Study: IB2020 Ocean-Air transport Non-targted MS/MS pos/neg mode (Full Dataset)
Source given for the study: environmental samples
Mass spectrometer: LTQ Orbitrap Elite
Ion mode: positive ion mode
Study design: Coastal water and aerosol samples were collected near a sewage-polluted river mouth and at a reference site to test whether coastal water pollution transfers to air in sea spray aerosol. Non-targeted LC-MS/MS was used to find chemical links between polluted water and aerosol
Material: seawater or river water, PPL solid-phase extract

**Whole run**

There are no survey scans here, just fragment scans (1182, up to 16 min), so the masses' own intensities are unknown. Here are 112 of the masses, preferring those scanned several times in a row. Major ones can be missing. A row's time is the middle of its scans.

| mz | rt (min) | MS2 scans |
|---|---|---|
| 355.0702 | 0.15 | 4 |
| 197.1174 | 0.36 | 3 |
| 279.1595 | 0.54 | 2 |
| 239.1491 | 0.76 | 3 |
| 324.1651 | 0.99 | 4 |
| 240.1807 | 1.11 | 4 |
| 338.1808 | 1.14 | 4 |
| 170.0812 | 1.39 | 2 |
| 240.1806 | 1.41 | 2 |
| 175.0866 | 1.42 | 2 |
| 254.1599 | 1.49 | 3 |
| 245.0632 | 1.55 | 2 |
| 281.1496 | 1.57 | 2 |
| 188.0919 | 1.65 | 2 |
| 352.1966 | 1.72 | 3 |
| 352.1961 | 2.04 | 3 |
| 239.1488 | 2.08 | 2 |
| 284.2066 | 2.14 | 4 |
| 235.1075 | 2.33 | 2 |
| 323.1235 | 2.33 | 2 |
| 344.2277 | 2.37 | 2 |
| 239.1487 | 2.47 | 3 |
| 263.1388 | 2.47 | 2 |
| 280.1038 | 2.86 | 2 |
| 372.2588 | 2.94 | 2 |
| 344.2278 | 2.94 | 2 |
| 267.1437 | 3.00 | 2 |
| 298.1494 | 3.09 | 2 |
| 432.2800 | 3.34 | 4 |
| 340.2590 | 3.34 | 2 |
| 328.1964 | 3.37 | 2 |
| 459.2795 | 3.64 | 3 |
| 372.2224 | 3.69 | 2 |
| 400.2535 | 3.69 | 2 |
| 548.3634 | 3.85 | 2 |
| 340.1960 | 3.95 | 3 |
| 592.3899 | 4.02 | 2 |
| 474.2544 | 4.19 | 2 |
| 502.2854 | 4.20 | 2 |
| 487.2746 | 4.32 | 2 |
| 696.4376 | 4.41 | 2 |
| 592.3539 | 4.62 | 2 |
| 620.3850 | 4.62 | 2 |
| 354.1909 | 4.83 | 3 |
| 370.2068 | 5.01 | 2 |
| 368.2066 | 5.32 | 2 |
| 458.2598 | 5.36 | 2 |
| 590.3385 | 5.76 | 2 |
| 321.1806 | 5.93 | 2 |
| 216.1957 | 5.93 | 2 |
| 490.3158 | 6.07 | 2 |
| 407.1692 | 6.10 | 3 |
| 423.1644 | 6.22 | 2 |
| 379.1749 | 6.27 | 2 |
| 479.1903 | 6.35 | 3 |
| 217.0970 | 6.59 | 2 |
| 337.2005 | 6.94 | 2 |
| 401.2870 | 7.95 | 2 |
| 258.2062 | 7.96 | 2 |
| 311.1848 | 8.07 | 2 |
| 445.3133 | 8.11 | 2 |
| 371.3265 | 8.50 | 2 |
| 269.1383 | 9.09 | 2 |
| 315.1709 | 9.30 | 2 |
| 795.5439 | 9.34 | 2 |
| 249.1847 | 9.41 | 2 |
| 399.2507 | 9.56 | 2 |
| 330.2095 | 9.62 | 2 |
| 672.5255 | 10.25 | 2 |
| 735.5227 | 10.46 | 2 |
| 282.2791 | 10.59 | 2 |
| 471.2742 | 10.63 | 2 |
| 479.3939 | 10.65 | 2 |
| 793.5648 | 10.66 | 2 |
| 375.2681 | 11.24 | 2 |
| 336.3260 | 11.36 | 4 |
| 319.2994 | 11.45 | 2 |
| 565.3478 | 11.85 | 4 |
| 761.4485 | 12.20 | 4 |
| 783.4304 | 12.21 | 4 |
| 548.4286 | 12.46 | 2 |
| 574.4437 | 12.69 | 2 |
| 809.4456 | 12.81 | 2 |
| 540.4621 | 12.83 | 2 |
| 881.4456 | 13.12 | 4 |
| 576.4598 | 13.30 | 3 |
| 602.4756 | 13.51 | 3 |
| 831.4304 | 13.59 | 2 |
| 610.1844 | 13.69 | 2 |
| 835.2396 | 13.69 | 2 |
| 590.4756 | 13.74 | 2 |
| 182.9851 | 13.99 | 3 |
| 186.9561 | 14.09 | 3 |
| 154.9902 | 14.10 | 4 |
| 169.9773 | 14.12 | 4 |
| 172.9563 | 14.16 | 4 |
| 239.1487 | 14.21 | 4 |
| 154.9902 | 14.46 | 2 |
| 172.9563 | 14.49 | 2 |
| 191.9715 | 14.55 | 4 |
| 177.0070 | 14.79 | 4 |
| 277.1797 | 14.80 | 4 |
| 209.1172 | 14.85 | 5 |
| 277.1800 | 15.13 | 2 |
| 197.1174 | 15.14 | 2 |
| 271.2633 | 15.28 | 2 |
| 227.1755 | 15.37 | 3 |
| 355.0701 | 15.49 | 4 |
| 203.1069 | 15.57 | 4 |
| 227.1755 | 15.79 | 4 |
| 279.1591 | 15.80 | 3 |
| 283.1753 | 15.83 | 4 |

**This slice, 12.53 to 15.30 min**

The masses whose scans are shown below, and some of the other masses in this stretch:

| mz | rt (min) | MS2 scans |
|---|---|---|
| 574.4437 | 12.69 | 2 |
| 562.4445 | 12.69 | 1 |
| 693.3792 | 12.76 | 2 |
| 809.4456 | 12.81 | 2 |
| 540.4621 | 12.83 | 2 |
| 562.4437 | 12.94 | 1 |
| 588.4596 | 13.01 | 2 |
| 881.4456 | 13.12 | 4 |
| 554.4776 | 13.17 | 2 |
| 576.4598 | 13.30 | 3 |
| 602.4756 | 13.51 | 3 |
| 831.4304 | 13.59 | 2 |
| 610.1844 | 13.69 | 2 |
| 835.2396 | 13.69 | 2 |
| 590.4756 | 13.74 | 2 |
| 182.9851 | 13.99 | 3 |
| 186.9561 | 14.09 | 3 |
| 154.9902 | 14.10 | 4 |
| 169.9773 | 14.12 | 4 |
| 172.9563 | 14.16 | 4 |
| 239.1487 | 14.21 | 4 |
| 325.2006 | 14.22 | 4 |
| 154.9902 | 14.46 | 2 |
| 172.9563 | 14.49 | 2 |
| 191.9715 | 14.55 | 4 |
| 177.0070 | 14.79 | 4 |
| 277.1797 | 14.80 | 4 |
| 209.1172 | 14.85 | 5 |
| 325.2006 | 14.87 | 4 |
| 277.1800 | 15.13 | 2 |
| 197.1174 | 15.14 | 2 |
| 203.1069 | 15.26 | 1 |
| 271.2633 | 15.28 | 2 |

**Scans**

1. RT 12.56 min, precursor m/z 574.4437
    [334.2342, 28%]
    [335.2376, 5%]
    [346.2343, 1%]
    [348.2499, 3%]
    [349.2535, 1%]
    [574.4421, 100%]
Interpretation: Ion C33H61NNaO5+, likely [M+Na]+ of C33H61NO5; structure open. Class: Carboxylic acids and derivatives.
Assigned peaks: 334.2342 C18H33NNaO3+ | 346.2343 C19H33NNaO3+ | 348.2499 C19H35NNaO3+ | 574.4421 C33H61NNaO5+ precursor
Chance of each structure for C33H61NO5 [M+Na]+: CC(C)CCCCCCCC=CCCC(=O)OC(CCCCCCCCCCC(C)C)CC(=O)NCC(=O)O, p=24% | 2-[8-[(Z)-pentadec-9-enoyl]oxyhexadecanoylamino]acetic acid, CCCCCC=CCCCCCCCC(=O)OC(CCCCCCCC)CCCCCCC(=O)NCC(=O)O, p=13% | not listed, p=63%

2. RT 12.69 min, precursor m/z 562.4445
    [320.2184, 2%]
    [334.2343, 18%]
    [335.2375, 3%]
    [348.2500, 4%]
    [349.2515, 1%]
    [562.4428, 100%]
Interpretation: Ion C32H61NNaO5+, likely [M+Na]+ of C32H61NO5; structure open. Class: Carboxylic acids and derivatives.
Assigned peaks: 320.2184 C17H31NNaO3+ | 334.2343 C18H33NNaO3+ | 348.2500 C19H35NNaO3+ | 562.4428 C32H61NNaO5+ precursor
Chance of each structure for C32H61NO5 [M+Na]+: 2-(8-tetradecanoyloxyhexadecanoylamino)acetic acid, CCCCCCCCCCCCCC(=O)OC(CCCCCCCC)CCCCCCC(=O)NCC(=O)O, p=14% | CC(C)CCCCCCCCCCC(=O)OC(CCCCCCCCCCC(C)C)CC(=O)NCC(=O)O, p=7% | CCCCCCCCCCCCCC(=O)OC(CCCCCCCCCCCCC)CC(=O)NCC(=O)O (in silico), p=6% | not listed, p=73%

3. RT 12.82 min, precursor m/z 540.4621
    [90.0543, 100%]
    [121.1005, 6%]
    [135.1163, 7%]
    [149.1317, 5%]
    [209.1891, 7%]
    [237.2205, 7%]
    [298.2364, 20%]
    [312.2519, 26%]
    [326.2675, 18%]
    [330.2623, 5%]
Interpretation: The ion is C32H62NO5+. Class: Carboxylic acids and derivatives.
Assigned peaks: 90.0543 C3H8NO2+ | 121.1005 C9H13+ | 135.1163 C10H15+ | 149.1317 C11H17+ | 209.1891 C14H25O+ | 237.2205 C16H29O+ | 298.2364 C17H32NO3+ | 312.2519 C18H34NO3+ | 326.2675 C19H36NO3+ | 330.2623 C18H36NO4+

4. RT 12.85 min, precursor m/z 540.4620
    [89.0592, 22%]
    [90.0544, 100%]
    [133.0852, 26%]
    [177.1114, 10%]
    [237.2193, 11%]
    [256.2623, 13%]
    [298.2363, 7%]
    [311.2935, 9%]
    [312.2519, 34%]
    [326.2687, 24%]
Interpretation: Ion C32H62NO5+, likely [M+H]+ of C32H61NO5; structure open. Class: Carboxylic acids and derivatives.
Assigned peaks: 90.0544 C3H8NO2+ | 256.2623 C16H34NO+ | 298.2363 C17H32NO3+ | 311.2935 C20H39O2+ | 312.2519 C18H34NO3+

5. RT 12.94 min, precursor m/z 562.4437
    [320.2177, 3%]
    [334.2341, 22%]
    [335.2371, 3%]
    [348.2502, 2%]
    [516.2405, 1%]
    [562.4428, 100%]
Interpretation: Ion C32H61NNaO5+, likely [M+Na]+ of C32H61NO5; structure open. Class: Carboxylic acids and derivatives.
Assigned peaks: 320.2177 C17H31NNaO3+ | 334.2341 C18H33NNaO3+ | 348.2502 C19H35NNaO3+ | 562.4428 C32H61NNaO5+ precursor
Chance of each structure for C32H61NO5 [M+Na]+: 2-(8-tetradecanoyloxyhexadecanoylamino)acetic acid, CCCCCCCCCCCCCC(=O)OC(CCCCCCCC)CCCCCCC(=O)NCC(=O)O, p=14% | CC(C)CCCCCCCCCCC(=O)OC(CCCCCCCCCCC(C)C)CC(=O)NCC(=O)O, p=7% | CCCCCCCCCCCCCC(=O)OC(CCCCCCCCCCCCC)CC(=O)NCC(=O)O (in silico), p=6% | not listed, p=73%

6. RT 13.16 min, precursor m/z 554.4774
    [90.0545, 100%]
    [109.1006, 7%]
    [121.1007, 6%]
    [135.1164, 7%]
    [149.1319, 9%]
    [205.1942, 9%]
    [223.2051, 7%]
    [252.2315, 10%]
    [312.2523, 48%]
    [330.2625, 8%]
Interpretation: The ion is C33H64NO5+. Class: Carboxylic acids and derivatives.
Assigned peaks: 90.0545 C3H8NO2+ | 109.1006 C8H13+ | 121.1007 C9H13+ | 135.1164 C10H15+ | 149.1319 C11H17+ | 205.1942 C15H25+ | 223.2051 C15H27O+ | 252.2315 C16H30NO+ | 312.2523 C18H34NO3+ | 330.2625 C18H36NO4+

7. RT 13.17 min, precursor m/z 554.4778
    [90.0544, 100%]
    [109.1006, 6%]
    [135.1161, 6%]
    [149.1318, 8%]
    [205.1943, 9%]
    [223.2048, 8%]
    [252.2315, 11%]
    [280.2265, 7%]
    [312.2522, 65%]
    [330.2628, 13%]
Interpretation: The ion is C33H64NO5+. Class: Carboxylic acids and derivatives.
Assigned peaks: 90.0544 C3H8NO2+ | 109.1006 C8H13+ | 135.1161 C10H15+ | 149.1318 C11H17+ | 205.1943 C15H25+ | 223.2048 C15H27O+ | 252.2315 C16H30NO+ | 280.2265 C17H30NO2+ | 312.2522 C18H34NO3+ | 330.2628 C18H36NO4+

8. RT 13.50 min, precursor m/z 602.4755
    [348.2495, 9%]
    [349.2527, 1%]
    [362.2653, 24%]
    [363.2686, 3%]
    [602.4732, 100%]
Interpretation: Ion C35H65NNaO5+, likely [M+Na]+ of C35H65NO5; structure open. Class: Carboxylic acids and derivatives.
Assigned peaks: 348.2495 C19H35NNaO3+ | 362.2653 C20H37NNaO3+ | 602.4732 C35H65NNaO5+ precursor
Chance of each structure for C35H65NO5 [M+Na]+: COC(=O)CNC(=O)CC(CCCCCCCCCCCC(C)C)OC(=O)CCC=CCCCCCCCC(C)C, p=13% | 2-[9-[(Z)-pentadec-9-enoyl]oxyoctadecanoylamino]acetic acid, CCCCCC=CCCCCCCCC(=O)OC(CCCCCCCCC)CCCCCCCC(=O)NCC(=O)O, p=12% | CC(C)CCCCCCCC=CCCC(=O)OC(CCCCCCCCCCCCC(C)C)CC(=O)NCC(=O)O (in silico), p=7% | not listed, p=68%

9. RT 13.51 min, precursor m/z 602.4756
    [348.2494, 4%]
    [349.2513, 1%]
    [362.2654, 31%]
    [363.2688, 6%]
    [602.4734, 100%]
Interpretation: Ion C35H65NNaO5+, likely [M+Na]+ of C35H65NO5; structure open. Class: Carboxylic acids and derivatives.
Assigned peaks: 348.2494 C19H35NNaO3+ | 362.2654 C20H37NNaO3+ | 602.4734 C35H65NNaO5+ precursor
Chance of each structure for C35H65NO5 [M+Na]+: COC(=O)CNC(=O)CC(CCCCCCCCCCCC(C)C)OC(=O)CCC=CCCCCCCCC(C)C, p=13% | 2-[9-[(Z)-pentadec-9-enoyl]oxyoctadecanoylamino]acetic acid, CCCCCC=CCCCCCCCC(=O)OC(CCCCCCCCC)CCCCCCCC(=O)NCC(=O)O, p=12% | CC(C)CCCCCCCC=CCCC(=O)OC(CCCCCCCCCCCCC(C)C)CC(=O)NCC(=O)O (in silico), p=7% | not listed, p=68%

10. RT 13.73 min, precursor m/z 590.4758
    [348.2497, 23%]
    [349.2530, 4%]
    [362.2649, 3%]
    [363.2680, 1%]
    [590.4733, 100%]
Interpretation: Ion C34H65NNaO5+, likely [M+Na]+ of C34H65NO5; structure open. Class: Carboxylic acids and derivatives.
Assigned peaks: 348.2497 C19H35NNaO3+ | 362.2649 C20H37NNaO3+ | 590.4733 C34H65NNaO5+ precursor

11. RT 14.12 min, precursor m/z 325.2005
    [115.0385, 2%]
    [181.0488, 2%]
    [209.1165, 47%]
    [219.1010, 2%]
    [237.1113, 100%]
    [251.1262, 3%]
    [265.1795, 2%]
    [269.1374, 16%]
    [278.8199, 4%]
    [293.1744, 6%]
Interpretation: Ion C18H29O5+, likely [M+H]+ of C18H28O5; structure open. This scan alone may not settle the call.
Assigned peaks: 209.1165 C12H17O3+ (C6H12O2 lost) | 237.1113 C13H17O4+ (C5H12O lost) | 269.1374 C14H21O5+ (C4H8 lost) | 293.1744 C17H25O4+ (CH4O lost)

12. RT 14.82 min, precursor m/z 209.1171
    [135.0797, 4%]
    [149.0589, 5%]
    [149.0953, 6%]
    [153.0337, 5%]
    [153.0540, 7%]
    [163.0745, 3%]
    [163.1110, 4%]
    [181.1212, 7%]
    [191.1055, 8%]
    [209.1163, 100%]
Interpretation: The ion is C12H17O3+.
Assigned peaks: 135.0797 C9H11O+ (C3H6O2 lost) | 149.0589 C9H9O2+ (C3H8O lost) | 149.0953 C10H13O+ (C2H4O2 lost) | 153.0540 C8H9O3+ (C4H8 lost) | 163.0745 C10H11O2+ (C2H6O lost) | 163.1110 C11H15O+ (CH2O2 lost) | 181.1212 C11H17O2+ (CO lost) | 191.1055 C12H15O2+ (H2O lost) | 209.1163 C12H17O3+ precursor

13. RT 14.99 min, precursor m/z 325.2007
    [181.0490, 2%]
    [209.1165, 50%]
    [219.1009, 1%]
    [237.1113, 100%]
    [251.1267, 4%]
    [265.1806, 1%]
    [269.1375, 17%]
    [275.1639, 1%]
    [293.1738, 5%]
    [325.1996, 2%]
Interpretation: Tentative composition C18H29O5+.
Assigned peaks: 209.1165 C12H17O3+ (C6H12O2 lost) | 237.1113 C13H17O4+ (C5H12O lost) | 269.1375 C14H21O5+ (C4H8 lost) | 293.1738 C17H25O4+ (CH4O lost) | 325.1996 C18H29O5+ precursor

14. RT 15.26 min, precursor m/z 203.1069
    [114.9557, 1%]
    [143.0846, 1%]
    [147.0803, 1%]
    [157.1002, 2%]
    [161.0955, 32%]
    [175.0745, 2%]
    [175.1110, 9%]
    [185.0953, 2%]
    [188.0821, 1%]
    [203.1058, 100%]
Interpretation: The ion is C13H15O2+.
Assigned peaks: 157.1002 C12H13+ (CH2O2 lost) | 161.0955 C11H13O+ (C2H2O lost) | 175.0745 C11H11O2+ (C2H4 lost) | 175.1110 C12H15O+ (CO lost) | 185.0953 C13H13O+ (H2O lost) | 203.1058 C13H15O2+ precursor

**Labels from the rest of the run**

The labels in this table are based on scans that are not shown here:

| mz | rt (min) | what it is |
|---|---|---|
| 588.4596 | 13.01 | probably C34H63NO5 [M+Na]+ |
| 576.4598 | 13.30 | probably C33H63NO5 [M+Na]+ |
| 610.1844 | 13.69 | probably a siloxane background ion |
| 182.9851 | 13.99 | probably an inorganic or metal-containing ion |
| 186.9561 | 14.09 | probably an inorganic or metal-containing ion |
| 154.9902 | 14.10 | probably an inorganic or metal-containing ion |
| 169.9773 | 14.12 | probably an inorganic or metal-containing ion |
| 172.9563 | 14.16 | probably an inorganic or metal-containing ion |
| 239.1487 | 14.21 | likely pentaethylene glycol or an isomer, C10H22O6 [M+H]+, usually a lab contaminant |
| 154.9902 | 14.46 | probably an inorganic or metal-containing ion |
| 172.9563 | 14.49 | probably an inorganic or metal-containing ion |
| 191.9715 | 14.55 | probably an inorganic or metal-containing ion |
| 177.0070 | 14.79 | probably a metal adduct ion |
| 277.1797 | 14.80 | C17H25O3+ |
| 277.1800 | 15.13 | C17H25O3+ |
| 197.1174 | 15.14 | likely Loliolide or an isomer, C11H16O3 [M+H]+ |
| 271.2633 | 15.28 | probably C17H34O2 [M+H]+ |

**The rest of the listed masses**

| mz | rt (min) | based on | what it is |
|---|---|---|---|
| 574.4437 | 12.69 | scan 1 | probably C33H61NO5 [M+Na]+ |
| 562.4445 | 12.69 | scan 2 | probably C32H61NO5 [M+Na]+ |
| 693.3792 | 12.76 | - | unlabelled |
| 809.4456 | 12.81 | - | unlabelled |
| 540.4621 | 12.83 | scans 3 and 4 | probably C32H61NO5 [M+H]+ |
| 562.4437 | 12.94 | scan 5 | probably C32H61NO5 [M+Na]+ |
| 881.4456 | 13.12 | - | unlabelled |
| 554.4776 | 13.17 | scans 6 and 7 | C33H64NO5+ |
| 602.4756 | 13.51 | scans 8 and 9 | probably C35H65NO5 [M+Na]+ |
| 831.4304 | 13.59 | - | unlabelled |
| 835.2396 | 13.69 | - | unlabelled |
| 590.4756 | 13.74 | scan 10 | probably C34H65NO5 [M+Na]+ |
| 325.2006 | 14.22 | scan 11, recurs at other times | probably C18H28O5 [M+H]+ (perhaps background, or a peak's tail) |
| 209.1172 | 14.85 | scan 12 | C12H17O3+ |
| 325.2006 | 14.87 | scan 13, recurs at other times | tentatively C18H29O5+ (perhaps background, or a peak's tail) |
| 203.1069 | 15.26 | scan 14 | C13H15O2+ |